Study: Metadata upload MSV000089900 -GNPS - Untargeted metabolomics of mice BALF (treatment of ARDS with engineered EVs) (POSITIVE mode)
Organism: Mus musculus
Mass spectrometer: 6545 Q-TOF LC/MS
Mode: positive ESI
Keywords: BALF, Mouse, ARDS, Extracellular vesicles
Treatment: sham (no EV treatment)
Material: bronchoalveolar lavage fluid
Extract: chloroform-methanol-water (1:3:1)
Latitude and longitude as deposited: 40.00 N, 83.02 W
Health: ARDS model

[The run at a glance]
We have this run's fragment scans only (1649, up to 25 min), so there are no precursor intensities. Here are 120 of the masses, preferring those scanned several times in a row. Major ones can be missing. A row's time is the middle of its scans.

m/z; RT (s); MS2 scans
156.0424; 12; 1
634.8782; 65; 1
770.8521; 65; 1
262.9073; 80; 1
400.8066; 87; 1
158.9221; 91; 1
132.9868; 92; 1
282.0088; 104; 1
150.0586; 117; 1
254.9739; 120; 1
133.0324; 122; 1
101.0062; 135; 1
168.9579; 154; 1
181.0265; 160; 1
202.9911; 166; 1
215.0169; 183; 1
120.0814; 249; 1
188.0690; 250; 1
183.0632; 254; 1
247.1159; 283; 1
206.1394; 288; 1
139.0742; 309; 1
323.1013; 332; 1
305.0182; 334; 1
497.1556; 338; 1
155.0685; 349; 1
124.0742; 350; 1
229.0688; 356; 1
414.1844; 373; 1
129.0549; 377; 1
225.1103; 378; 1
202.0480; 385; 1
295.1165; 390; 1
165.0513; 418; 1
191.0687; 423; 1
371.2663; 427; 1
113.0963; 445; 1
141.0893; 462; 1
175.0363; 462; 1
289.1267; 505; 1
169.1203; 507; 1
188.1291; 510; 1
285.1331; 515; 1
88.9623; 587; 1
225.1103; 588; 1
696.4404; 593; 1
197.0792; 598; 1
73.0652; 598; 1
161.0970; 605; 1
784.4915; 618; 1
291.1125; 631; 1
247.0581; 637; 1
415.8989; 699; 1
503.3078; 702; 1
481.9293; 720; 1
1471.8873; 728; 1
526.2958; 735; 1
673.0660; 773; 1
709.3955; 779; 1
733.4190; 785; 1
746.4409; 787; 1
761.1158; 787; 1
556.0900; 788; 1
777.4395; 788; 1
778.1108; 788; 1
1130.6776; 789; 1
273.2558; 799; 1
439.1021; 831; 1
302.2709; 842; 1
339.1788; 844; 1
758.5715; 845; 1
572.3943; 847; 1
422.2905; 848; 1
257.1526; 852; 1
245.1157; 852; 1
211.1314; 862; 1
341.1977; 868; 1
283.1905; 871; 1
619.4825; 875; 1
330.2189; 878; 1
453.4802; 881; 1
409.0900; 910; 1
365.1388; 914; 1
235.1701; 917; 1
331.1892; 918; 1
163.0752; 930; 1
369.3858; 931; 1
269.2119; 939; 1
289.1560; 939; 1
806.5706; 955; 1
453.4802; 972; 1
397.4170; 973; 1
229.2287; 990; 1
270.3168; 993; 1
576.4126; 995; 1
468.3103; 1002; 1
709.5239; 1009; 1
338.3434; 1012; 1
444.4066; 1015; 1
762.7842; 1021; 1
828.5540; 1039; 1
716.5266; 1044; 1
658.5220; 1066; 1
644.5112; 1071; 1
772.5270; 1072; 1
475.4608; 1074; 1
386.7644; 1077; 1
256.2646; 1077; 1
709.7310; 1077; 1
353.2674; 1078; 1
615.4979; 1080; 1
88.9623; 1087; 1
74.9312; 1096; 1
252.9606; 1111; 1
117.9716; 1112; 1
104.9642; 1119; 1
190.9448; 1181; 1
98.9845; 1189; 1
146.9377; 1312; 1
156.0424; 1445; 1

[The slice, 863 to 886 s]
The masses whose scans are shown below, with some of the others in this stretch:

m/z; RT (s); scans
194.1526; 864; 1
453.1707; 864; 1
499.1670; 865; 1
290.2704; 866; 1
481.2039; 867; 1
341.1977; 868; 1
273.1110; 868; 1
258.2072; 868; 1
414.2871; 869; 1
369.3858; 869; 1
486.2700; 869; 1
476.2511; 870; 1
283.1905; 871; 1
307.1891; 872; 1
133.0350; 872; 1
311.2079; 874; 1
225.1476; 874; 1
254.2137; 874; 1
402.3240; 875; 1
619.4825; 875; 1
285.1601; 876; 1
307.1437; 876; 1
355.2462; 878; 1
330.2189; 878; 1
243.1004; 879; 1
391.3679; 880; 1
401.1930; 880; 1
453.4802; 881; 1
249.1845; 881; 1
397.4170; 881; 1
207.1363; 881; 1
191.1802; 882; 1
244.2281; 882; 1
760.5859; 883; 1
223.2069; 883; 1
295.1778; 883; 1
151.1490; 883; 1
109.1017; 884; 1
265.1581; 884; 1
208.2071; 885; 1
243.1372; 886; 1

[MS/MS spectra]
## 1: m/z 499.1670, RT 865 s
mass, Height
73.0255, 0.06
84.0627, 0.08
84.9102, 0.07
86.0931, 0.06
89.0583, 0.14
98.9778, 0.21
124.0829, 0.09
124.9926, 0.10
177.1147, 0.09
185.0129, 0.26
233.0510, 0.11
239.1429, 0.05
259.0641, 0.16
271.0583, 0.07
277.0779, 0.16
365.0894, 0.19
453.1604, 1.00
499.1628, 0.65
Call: Neutral losses: CH2O2 to 453.1604. Candidate ion formulas, none certain: C24H27N4O6S+ 0.10. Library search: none.

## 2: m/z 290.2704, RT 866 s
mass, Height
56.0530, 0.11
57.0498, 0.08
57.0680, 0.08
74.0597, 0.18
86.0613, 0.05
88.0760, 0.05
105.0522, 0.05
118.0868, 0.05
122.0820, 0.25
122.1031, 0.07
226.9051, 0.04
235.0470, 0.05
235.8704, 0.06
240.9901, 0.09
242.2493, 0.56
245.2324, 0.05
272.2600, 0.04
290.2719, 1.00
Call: Candidate ion formulas, none certain: C16H36NO3+ 0.80. If right, neutral C16H35NO3, [M+H]+. Assuming C16H36NO3+: fragment formulas: 272.2600 C16H34NO2+, 242.2493 C15H32NO+, 122.0820 C4H12NO3+, 118.0868 C5H12NO2+, 88.0760 C4H10NO+, 86.0613 C4H8NO+, 74.0597 C3H8NO+. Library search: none.

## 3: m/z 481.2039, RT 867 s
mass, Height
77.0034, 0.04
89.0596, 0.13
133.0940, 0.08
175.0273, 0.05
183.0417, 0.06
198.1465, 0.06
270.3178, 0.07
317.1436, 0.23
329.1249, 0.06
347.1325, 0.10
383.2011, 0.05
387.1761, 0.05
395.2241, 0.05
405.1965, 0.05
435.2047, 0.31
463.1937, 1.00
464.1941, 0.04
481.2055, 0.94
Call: Neutral losses: H2O to 463.1937. No confident formula. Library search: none.

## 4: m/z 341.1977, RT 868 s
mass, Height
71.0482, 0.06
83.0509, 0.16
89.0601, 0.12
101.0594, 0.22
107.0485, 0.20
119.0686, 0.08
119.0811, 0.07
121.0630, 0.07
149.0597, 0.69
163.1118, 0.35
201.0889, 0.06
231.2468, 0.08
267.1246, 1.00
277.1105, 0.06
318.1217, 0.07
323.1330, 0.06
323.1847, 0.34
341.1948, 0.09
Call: Ion C18H29O6+, likely [M+H]+ of C18H28O6; structure open. Estimated probability 0.96. Class: Benzene and substituted derivatives.
Peak formulas, by exact mass:
  89.0601 C4H9O2+
  101.0594 C5H9O2+
  107.0485 C7H7O+
  149.0597 C9H9O2+
  163.1118 C11H15O+
  267.1246 C14H19O5+ loss of C4H10O
  341.1948 C18H29O6+ precursor
Possible structures for C18H28O6 [M+H]+ (probability):
  0.21 CC(C)(C)c1cc(CCC(=O)OCC(CO)(CO)CO)ccc1O (in silico)
  0.79 something else

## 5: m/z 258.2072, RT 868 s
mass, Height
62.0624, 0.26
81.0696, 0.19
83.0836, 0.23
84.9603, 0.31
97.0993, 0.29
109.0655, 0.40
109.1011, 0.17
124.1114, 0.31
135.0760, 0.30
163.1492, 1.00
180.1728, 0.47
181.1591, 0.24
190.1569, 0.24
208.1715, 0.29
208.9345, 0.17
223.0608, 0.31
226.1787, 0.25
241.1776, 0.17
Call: Composition C14H28NO3+; not identified further.

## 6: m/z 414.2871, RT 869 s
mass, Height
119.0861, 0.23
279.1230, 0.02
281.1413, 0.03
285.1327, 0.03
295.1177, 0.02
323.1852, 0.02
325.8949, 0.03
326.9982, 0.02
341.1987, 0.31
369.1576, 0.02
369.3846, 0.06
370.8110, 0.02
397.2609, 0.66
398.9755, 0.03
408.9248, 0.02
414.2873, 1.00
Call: Neutral losses: NH3 to 397.2609. No confident formula. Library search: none.

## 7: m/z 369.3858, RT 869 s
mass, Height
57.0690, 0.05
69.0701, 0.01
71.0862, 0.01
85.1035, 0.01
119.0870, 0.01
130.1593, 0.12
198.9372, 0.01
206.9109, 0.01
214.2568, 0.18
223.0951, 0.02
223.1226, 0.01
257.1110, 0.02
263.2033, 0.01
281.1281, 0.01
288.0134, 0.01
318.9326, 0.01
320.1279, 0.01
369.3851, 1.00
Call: Tentative composition C23H49N2O+. A better scan would help confirm this.

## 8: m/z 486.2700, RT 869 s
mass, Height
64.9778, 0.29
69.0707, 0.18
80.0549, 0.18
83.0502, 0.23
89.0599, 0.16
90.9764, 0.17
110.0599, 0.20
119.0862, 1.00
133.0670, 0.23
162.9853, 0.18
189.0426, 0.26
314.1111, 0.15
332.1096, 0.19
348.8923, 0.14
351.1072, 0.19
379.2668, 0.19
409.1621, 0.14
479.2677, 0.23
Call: No confident formula. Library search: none.

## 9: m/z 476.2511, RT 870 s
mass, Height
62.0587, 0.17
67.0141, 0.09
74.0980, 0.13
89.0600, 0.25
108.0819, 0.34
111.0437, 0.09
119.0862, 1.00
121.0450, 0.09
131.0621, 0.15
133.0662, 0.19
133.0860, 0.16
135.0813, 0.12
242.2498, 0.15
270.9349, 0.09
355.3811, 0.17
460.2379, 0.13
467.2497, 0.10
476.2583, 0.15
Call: No confident formula. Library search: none.

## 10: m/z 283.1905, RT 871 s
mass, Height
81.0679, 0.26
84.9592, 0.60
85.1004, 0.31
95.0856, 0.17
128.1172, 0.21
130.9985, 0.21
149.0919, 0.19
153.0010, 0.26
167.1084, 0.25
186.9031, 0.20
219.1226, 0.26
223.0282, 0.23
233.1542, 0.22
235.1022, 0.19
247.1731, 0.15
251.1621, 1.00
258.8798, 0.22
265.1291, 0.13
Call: No confident formula. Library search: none.

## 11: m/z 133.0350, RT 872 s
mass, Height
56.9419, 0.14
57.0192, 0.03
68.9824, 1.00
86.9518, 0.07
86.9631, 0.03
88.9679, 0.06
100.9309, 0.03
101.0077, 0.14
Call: Probably not a sample metabolite as such: magnesium adduct ion, MgC3H9O4+. Estimated probability 0.74.

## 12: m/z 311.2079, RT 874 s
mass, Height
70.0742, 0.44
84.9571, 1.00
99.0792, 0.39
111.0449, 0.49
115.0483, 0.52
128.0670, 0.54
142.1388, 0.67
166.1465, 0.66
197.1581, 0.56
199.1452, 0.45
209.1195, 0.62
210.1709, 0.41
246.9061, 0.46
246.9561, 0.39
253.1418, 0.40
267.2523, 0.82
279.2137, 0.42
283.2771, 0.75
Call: No confident formula. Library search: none.

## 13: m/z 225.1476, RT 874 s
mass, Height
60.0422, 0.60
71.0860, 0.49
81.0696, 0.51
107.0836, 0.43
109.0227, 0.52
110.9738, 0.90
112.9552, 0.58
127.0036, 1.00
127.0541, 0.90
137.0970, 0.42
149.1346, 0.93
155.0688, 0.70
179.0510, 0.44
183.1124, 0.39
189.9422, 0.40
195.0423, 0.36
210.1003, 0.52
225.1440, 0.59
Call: No confident formula. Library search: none.

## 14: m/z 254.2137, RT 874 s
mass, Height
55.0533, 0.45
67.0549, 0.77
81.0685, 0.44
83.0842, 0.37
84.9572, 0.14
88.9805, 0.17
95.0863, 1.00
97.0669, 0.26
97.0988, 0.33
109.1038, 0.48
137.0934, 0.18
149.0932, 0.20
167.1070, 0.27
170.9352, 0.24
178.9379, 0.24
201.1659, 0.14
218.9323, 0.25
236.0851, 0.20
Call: Tentative composition C15H28NO2+. A better scan would help confirm this.

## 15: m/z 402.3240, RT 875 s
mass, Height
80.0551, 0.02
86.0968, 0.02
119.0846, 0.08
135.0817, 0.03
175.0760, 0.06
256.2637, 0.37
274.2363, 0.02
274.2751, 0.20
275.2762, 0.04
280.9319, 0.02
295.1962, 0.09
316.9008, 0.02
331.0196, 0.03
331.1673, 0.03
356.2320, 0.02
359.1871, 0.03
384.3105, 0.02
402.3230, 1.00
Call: Candidate ion formulas, none certain: C22H44NO5+ 0.70. If right, neutral C22H43NO5, [M+H]+. Assuming C22H44NO5+: assigned product ions: 384.3105 C22H42NO4+, 274.2751 C16H36NO2+, 256.2637 C16H34NO+, 175.0760 C11H11O2+, 135.0817 C9H11O+, 86.0968 C5H12N+. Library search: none.

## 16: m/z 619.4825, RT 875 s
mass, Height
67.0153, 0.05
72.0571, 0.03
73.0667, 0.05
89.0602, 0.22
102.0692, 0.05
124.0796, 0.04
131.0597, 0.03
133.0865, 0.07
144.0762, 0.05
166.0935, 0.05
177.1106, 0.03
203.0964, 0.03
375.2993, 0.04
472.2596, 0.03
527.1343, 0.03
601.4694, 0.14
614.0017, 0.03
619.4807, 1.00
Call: Tentative composition C34H67O9+. A better scan would help confirm this.

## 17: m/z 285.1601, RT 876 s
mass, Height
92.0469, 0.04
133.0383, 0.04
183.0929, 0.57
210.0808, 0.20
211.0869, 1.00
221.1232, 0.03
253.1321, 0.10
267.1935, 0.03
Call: Candidate ion formulas, none certain: C17H21N2O2+ 0.31. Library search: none.

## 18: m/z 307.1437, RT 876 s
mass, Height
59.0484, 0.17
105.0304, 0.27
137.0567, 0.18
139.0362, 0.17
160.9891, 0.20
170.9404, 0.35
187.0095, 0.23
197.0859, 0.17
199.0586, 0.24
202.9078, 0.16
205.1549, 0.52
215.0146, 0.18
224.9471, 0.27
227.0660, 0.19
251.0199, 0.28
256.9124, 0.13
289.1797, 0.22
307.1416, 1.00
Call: Composition C17H20N2NaO2+; not identified further. Another ion of the same compound would help confirm this.

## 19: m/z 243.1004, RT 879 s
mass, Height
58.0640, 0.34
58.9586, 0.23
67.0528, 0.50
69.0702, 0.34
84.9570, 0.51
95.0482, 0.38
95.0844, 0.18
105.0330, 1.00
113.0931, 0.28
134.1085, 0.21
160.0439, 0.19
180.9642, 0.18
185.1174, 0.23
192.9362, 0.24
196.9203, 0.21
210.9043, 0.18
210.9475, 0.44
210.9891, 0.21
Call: No confident formula. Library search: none.

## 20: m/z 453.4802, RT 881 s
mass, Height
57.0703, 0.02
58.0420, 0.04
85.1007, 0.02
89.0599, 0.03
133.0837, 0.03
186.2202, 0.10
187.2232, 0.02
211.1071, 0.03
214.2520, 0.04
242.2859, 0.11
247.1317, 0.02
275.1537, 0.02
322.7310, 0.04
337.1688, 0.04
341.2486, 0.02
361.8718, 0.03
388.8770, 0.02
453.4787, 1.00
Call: Tentative composition C29H61N2O+.

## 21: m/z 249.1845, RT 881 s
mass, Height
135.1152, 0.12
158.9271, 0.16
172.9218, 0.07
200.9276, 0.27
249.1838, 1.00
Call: Tentative composition C14H26NaO2+. Another ion of the same compound would help confirm this.

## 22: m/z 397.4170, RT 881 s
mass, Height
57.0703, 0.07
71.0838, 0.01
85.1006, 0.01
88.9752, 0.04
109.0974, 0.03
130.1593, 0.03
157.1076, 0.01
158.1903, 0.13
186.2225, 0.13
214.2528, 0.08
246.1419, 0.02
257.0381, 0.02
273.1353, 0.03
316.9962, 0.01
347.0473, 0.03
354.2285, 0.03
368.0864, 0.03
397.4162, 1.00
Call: Tentative composition C25H53N2O+. Estimated probability 0.88.
Peak formulas, by exact mass:
  57.0703 C4H9+
  85.1006 C6H13+
  130.1593 C8H20N+
  158.1903 C10H24N+
  186.2225 C12H28N+
  214.2528 C14H32N+
  397.4162 C25H53N2O+ precursor
Possible structures for C25H52N2O [M+H]+ (probability):
  0.21 1,3-didodecylurea, CCCCCCCCCCCCNC(=O)NCCCCCCCCCCCC
  0.12 1-decyl-3-tetradecylurea, CCCCCCCCCCCCCCNC(=O)NCCCCCCCCCC
  0.67 something else

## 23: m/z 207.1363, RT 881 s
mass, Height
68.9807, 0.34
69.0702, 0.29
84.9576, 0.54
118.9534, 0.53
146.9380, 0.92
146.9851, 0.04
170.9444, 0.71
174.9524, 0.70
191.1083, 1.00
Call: Tentative composition C11H20NaO2+. Another ion of the same compound would help confirm this. Some main peaks are unassigned, so the spectrum may be mixed.

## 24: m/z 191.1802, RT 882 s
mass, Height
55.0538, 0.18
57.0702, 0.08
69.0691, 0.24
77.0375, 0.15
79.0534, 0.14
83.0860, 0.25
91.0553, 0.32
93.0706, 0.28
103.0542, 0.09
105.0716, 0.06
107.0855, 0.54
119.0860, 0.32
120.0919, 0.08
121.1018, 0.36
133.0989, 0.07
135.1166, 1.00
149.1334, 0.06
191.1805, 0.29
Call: Composition C14H23+; not identified further. Estimated probability 1.00.
Peak formulas, by exact mass:
  55.0538 C4H7+
  57.0702 C4H9+
  69.0691 C5H9+
  83.0860 C6H11+
  91.0553 C7H7+
  93.0706 C7H9+ loss of C7H14
  107.0855 C8H11+ loss of C6H12
  119.0860 C9H11+ loss of C5H12
  121.1018 C9H13+ loss of C5H10
  135.1166 C10H15+ loss of C4H8
  149.1334 C11H17+ loss of C3H6
  191.1805 C14H23+ precursor

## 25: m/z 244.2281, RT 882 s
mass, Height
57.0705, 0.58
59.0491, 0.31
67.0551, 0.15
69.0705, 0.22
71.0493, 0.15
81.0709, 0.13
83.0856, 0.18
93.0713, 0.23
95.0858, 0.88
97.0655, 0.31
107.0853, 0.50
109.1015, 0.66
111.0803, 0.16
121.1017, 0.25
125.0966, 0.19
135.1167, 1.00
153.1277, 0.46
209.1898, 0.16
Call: Ion C14H30NO2+, likely [M+NH4]+ of C14H26O2; structure open. Estimated probability 0.80.
Peak formulas, by exact mass:
  57.0705 C4H9+
  59.0491 C3H7O+
  67.0551 C5H7+
  69.0705 C5H9+
  71.0493 C4H7O+
  81.0709 C6H9+
  83.0856 C6H11+
  95.0858 C7H11+
  97.0655 C6H9O+
  107.0853 C8H11+
  109.1015 C8H13+
  111.0803 C7H11O+
  121.1017 C9H13+
  125.0966 C8H13O+
  209.1898 C14H25O+ loss of H2O + NH3

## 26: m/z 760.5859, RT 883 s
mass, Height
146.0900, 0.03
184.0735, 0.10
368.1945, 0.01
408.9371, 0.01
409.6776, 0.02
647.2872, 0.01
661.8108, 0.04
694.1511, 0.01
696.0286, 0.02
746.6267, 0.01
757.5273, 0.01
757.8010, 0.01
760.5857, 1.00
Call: phosphatidylcholine; PC 34:1; C42H82NO8P; [M+H]+.
Peak formulas, by exact mass:
  184.0735 C5H15NO4P+
  760.5857 C42H83NO8P+ precursor

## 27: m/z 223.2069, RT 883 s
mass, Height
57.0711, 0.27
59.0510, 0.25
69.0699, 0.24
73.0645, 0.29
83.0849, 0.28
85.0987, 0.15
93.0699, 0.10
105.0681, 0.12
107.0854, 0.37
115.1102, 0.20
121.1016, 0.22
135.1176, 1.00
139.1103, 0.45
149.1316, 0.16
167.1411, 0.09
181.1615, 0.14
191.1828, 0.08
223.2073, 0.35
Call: Composition C15H27O+; not identified further. A better scan would help confirm this. Estimated probability 0.97.
Peak formulas, by exact mass:
  69.0699 C5H9+
  73.0645 C4H9O+
  83.0849 C6H11+
  93.0699 C7H9+
  107.0854 C8H11+
  121.1016 C9H13+
  135.1176 C10H15+ loss of C5H12O
  223.2073 C15H27O+ precursor

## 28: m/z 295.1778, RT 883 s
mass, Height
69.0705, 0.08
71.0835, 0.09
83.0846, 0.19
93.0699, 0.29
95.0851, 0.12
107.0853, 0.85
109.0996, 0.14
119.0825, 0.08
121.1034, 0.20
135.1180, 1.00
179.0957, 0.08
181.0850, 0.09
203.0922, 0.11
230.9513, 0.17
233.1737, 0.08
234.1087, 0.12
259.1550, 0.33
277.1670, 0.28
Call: Neutral losses: H2O to 277.1670. No confident formula. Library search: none.

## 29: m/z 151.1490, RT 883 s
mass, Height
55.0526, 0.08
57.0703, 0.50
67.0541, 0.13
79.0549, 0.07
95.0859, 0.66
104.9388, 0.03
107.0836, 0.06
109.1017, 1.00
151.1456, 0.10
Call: Composition C11H19+; not identified further. Estimated probability 1.00.
Peak formulas, by exact mass:
  57.0703 C4H9+ loss of C7H10
  67.0541 C5H7+ loss of C6H12
  79.0549 C6H7+ loss of C5H12
  95.0859 C7H11+ loss of C4H8
  109.1017 C8H13+ loss of C3H6

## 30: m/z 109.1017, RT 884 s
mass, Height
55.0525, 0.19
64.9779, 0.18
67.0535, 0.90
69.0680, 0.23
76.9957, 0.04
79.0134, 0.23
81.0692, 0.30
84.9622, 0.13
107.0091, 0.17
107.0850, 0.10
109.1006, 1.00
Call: Composition C8H13+; not identified further. A better scan would help confirm this.

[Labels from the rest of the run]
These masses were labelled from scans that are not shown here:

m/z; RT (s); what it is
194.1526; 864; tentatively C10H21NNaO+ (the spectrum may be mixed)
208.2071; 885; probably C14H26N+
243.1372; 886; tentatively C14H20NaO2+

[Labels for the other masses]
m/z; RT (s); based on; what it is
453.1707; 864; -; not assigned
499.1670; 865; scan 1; not assigned
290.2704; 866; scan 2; not assigned
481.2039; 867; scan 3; not assigned
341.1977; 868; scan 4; probably C18H28O6 [M+H]+
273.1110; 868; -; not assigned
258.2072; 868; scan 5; probably C14H28NO3+
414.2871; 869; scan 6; not assigned
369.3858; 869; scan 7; tentatively C23H49N2O+
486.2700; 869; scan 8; not assigned
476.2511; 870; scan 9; not assigned
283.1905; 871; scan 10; not assigned
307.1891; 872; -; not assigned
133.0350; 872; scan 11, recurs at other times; probably a magnesium adduct ion (perhaps background, or a peak's tail)
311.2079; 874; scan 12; not assigned
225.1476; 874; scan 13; not assigned
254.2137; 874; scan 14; tentatively C15H28NO2+
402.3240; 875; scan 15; not assigned
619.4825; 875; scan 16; tentatively C34H67O9+
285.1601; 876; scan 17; not assigned
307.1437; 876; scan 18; probably C17H20N2NaO2+
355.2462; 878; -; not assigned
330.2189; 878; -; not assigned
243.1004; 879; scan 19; not assigned
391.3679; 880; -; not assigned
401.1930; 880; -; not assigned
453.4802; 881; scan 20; tentatively C29H61N2O+
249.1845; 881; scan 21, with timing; probably [M+Na]+ of the molecule that gives 244.2281 (C14H26O2)
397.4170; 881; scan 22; tentatively C25H53N2O+
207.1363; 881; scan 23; tentatively C11H20NaO2+ (the spectrum may be mixed)
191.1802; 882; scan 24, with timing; probably [M+H-2H2O]+ of the molecule that gives 244.2281 (C14H26O2)
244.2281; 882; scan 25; probably C14H26O2 [M+NH4]+
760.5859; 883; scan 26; PC 34:1, C42H82NO8P [M+H]+
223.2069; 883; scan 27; probably C15H27O+
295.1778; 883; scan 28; not assigned
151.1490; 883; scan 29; C11H19+
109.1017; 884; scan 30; probably C8H13+
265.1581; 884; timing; probably [M+K]+ of the molecule that gives 244.2281 (C14H26O2)

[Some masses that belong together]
- At 882 s, 4 masses probably come from one molecule, C14H26O2: 244.2281 [M+NH4]+, 249.1845 [M+Na]+, 265.1581 [M+K]+ and 191.1802 [M+H-2H2O]+.